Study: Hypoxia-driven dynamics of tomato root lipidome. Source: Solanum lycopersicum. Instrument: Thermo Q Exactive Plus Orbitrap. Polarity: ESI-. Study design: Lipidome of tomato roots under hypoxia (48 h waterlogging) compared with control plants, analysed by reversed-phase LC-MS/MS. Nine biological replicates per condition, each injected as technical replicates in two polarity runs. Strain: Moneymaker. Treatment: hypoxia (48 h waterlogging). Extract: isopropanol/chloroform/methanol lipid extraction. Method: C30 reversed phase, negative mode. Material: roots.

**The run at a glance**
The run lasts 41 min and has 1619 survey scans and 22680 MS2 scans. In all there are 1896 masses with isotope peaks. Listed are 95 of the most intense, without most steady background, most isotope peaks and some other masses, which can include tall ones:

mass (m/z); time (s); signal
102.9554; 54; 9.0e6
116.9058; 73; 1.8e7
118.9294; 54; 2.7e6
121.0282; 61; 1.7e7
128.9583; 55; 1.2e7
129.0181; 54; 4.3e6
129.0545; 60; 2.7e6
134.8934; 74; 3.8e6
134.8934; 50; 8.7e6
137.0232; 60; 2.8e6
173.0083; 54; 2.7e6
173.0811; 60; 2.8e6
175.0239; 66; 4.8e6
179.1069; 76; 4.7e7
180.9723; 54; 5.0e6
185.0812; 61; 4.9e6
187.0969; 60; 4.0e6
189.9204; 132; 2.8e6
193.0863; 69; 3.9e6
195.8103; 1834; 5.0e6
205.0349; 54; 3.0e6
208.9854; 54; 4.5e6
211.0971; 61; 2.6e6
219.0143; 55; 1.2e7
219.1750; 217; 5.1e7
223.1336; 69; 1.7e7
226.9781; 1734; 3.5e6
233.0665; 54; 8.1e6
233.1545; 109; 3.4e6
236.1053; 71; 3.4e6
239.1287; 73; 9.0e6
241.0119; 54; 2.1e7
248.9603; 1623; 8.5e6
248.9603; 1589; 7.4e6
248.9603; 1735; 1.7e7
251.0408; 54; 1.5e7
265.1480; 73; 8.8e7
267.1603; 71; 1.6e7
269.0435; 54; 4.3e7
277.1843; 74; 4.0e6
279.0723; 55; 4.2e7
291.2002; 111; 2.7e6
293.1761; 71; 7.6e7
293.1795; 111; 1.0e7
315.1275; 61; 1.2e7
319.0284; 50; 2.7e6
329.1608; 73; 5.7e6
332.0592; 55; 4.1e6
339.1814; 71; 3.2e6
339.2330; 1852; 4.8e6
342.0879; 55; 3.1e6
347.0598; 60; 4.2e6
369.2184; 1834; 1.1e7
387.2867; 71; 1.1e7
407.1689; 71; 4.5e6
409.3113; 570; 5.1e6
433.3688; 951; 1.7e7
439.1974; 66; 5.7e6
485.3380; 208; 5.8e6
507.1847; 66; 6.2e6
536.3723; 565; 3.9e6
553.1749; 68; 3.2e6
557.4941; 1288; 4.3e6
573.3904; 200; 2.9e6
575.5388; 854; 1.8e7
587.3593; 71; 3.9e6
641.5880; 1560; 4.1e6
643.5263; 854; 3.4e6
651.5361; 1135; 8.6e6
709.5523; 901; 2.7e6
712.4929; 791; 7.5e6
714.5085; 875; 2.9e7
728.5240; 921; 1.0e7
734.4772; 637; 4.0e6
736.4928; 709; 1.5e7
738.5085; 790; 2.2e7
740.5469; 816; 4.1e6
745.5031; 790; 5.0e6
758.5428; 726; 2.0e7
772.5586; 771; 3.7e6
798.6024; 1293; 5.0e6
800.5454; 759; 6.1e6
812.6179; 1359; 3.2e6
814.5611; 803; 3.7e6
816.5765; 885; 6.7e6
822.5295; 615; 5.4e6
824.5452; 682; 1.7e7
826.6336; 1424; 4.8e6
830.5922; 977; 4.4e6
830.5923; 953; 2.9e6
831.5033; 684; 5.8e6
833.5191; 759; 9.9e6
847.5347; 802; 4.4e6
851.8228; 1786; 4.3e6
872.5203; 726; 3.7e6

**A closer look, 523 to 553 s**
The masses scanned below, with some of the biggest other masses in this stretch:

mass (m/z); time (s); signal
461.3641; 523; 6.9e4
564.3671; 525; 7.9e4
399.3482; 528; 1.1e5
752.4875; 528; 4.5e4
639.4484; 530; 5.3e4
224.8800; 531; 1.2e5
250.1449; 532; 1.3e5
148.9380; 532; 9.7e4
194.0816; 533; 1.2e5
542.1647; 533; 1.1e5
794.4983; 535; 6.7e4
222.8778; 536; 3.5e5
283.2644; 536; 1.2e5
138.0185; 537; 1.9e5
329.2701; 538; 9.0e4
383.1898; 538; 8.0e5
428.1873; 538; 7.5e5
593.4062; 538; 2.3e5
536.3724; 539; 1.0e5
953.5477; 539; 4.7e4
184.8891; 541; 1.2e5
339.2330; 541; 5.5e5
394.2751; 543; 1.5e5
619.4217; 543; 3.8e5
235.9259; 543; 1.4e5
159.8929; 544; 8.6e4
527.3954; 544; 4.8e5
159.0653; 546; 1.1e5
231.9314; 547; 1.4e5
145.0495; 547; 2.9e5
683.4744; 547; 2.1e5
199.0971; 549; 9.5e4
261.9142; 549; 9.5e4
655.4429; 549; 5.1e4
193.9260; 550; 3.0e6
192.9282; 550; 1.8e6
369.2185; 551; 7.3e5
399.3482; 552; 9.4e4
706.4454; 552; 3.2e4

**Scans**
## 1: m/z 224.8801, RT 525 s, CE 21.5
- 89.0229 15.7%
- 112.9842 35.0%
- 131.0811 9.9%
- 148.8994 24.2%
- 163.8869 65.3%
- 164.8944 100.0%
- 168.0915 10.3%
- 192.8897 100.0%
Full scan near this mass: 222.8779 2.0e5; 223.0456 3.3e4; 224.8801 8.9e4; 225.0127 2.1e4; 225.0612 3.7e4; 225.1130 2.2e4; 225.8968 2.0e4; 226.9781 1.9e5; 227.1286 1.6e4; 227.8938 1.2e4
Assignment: Likely inorganic or metal-containing ion.

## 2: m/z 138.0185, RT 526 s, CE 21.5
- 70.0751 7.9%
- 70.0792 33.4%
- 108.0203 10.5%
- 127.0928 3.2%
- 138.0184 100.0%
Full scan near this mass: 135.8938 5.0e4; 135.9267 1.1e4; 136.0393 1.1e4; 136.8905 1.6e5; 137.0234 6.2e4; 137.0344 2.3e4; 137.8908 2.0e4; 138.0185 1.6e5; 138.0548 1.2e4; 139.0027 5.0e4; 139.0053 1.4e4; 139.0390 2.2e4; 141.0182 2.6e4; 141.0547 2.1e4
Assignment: Likely inorganic or metal-containing ion. This scan alone may not settle the call.

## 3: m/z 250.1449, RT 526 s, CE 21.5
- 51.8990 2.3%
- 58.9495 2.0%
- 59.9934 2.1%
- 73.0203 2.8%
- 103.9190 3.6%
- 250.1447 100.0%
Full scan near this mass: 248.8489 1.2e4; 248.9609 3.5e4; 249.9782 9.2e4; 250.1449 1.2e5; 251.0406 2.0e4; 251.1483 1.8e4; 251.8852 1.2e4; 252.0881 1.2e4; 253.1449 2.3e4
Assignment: Likely inorganic or metal-containing ion. This scan alone may not settle the call.

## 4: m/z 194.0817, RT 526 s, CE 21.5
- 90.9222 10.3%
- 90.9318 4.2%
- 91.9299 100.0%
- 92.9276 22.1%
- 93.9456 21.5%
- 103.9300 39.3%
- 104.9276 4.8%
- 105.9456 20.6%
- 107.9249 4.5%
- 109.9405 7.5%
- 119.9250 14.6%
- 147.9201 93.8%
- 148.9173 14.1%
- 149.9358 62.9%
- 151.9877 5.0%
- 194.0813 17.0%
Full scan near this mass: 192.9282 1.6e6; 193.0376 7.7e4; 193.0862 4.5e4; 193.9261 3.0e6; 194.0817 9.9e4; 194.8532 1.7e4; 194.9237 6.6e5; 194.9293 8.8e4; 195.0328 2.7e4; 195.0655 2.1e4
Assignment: Likely inorganic or metal-containing ion. The spectrum may be mixed.

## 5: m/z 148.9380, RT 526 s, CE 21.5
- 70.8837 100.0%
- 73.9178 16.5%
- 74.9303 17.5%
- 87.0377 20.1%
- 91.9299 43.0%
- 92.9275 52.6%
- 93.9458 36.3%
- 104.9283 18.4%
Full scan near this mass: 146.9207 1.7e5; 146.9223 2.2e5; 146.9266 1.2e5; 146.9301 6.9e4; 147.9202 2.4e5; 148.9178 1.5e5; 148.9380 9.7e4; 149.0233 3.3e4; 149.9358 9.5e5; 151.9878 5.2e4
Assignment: Likely inorganic or metal-containing ion. The spectrum may be mixed.

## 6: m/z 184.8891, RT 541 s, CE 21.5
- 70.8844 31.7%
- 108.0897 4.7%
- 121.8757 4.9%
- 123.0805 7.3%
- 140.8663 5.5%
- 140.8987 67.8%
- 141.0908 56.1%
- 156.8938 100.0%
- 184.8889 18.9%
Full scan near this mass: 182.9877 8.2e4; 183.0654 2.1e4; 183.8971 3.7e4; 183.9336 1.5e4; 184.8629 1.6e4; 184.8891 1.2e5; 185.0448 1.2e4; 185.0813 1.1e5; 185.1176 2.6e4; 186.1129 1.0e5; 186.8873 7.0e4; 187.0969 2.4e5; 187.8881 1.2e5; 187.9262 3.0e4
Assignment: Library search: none. Formula: undetermined. Precursor loses CO to 156.8938, CO2 to 140.8987. The spectrum may be mixed.

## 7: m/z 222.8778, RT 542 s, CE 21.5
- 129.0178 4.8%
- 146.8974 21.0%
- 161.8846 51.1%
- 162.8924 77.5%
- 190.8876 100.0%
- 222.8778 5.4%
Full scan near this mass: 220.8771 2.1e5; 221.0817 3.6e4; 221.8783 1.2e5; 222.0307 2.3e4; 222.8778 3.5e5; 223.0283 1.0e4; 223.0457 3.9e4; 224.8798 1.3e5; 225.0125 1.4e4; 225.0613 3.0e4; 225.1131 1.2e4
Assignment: Likely inorganic or metal-containing ion.

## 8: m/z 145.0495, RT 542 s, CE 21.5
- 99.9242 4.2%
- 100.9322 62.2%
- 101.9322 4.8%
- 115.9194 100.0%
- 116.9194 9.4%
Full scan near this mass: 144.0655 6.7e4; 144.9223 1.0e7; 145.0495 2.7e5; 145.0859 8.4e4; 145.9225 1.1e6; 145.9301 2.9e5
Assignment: Likely inorganic or metal-containing ion. The spectrum may be mixed.

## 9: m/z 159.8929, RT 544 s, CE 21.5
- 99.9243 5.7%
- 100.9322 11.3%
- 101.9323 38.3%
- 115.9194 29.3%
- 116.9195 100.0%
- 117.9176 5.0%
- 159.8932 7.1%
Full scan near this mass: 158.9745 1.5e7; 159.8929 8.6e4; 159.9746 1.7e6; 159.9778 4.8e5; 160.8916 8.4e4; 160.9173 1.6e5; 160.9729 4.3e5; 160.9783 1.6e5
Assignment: Likely inorganic or metal-containing ion. The spectrum may be mixed.

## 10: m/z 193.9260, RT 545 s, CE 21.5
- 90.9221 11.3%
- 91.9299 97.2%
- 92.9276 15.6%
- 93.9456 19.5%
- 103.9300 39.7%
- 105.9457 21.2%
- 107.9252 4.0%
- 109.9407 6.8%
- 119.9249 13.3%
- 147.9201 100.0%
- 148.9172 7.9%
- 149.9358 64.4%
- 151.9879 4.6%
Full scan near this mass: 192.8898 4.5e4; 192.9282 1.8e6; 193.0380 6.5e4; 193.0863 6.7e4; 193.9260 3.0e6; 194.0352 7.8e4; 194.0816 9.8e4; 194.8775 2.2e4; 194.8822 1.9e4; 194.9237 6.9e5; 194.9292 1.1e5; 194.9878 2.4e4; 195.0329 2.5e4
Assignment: Likely inorganic or metal-containing ion.

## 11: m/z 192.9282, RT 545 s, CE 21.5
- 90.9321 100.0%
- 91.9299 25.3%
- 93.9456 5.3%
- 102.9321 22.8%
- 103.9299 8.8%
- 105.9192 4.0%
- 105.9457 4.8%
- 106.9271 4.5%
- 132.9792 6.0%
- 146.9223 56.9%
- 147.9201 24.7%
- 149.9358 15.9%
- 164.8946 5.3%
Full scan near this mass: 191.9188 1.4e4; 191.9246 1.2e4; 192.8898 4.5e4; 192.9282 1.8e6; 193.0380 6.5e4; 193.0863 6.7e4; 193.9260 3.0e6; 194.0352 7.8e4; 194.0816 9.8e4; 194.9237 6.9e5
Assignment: Likely inorganic or metal-containing ion.

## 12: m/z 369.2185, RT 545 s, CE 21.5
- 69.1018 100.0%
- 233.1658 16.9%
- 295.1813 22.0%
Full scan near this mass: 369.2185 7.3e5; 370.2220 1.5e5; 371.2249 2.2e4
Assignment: Ion formula probably C22H29N2O3-. This scan alone may not settle the call. Some main peaks are unassigned, so the spectrum may be mixed.

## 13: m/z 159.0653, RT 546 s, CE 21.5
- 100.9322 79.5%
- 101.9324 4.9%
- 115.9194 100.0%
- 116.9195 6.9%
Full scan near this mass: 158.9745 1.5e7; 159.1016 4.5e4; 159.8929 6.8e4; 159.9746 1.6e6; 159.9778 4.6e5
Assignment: Likely inorganic or metal-containing ion. The spectrum may be mixed.

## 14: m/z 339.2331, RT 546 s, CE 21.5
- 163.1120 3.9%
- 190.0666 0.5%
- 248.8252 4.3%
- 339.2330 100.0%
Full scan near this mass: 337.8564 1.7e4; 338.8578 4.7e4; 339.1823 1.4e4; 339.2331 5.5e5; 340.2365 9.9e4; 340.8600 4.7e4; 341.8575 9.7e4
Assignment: Ion formula probably C23H31O2-.

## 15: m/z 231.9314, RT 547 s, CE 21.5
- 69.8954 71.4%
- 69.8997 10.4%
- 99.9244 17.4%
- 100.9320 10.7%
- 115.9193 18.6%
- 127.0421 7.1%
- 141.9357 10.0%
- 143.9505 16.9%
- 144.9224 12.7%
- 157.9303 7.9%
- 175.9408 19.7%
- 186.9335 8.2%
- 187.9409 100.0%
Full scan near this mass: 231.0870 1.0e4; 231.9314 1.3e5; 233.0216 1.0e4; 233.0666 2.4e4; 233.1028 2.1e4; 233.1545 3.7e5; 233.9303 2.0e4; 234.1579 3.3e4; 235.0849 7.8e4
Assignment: Likely inorganic or metal-containing ion.

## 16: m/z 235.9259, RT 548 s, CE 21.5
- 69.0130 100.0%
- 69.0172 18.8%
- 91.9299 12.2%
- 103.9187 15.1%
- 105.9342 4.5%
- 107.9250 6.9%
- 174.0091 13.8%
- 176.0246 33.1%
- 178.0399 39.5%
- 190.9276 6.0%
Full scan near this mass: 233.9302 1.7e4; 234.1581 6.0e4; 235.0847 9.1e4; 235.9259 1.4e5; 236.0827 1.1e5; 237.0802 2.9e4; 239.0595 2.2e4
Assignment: Likely inorganic or metal-containing ion. This scan alone may not settle the call.

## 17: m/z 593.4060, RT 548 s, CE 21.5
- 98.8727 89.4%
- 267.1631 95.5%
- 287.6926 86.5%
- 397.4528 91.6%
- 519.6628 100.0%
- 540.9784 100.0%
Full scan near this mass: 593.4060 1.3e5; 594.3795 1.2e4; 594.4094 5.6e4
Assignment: Composition C34H57O8-; not identified further. This scan alone may not settle the call. Some main peaks are unassigned, so the spectrum may be mixed.

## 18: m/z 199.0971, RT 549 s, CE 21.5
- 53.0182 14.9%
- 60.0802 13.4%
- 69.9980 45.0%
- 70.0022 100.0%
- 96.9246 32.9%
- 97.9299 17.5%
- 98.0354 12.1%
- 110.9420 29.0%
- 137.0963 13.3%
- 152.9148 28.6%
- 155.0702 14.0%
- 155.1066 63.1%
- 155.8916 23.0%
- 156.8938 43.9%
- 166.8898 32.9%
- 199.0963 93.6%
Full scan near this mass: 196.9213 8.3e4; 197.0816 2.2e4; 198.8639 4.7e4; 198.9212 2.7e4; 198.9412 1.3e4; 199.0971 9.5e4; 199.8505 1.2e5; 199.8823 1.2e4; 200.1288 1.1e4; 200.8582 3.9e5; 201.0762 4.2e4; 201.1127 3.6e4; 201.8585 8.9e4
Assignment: Ion formula probably C10H15O4-. Possibly formed in the source.

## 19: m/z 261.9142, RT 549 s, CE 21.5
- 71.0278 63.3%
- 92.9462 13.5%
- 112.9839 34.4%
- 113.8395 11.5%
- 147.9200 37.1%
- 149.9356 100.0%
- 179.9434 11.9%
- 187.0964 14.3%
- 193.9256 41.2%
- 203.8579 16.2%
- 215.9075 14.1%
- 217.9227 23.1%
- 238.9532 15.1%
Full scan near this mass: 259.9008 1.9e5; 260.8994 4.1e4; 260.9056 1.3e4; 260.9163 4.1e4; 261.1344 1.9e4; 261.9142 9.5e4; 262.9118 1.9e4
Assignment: Likely inorganic or metal-containing ion.

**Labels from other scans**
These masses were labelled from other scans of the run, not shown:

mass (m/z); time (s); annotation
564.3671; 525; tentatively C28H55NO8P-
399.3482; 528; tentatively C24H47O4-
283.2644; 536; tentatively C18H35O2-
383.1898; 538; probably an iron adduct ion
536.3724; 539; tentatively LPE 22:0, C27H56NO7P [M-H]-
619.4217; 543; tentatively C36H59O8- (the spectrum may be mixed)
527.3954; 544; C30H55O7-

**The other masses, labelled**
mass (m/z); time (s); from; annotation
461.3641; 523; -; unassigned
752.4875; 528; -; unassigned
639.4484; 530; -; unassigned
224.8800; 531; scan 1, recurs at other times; probably an inorganic or metal-containing ion (perhaps background, or a peak's tail)
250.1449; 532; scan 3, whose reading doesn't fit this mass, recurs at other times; unassigned (perhaps background, or a peak's tail)
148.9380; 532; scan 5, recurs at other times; probably an inorganic or metal-containing ion (perhaps background, or a peak's tail)
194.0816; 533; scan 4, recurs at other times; probably an inorganic or metal-containing ion (perhaps background, or a peak's tail)
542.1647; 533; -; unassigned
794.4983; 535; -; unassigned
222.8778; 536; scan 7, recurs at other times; probably an inorganic or metal-containing ion (perhaps background, or a peak's tail)
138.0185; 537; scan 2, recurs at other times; probably an inorganic or metal-containing ion (perhaps background, or a peak's tail)
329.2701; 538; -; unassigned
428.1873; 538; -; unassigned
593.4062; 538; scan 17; probably C34H57O8- (the spectrum may be mixed)
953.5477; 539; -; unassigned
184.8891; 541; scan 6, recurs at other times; unassigned (perhaps background, or a peak's tail)
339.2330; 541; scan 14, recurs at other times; tentatively C23H31O2- (perhaps background, or a peak's tail)
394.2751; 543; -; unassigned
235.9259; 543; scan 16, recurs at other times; probably an inorganic or metal-containing ion (perhaps background, or a peak's tail)
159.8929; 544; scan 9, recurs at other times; probably an inorganic or metal-containing ion (perhaps background, or a peak's tail)
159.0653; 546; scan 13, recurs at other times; probably an inorganic or metal-containing ion (perhaps background, or a peak's tail)
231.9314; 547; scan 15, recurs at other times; probably an inorganic or metal-containing ion (perhaps background, or a peak's tail)
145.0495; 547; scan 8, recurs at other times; probably an inorganic or metal-containing ion (perhaps background, or a peak's tail)
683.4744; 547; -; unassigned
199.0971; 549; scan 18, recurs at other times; tentatively C10H15O4- (perhaps background, or a peak's tail)
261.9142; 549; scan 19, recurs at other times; probably an inorganic or metal-containing ion (perhaps background, or a peak's tail)
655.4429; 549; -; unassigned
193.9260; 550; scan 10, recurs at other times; probably an inorganic or metal-containing ion (perhaps background, or a peak's tail)
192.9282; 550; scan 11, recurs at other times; probably an inorganic or metal-containing ion (perhaps background, or a peak's tail)
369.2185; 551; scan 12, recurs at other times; tentatively C22H29N2O3- (the spectrum may be mixed) (perhaps background, or a peak's tail)
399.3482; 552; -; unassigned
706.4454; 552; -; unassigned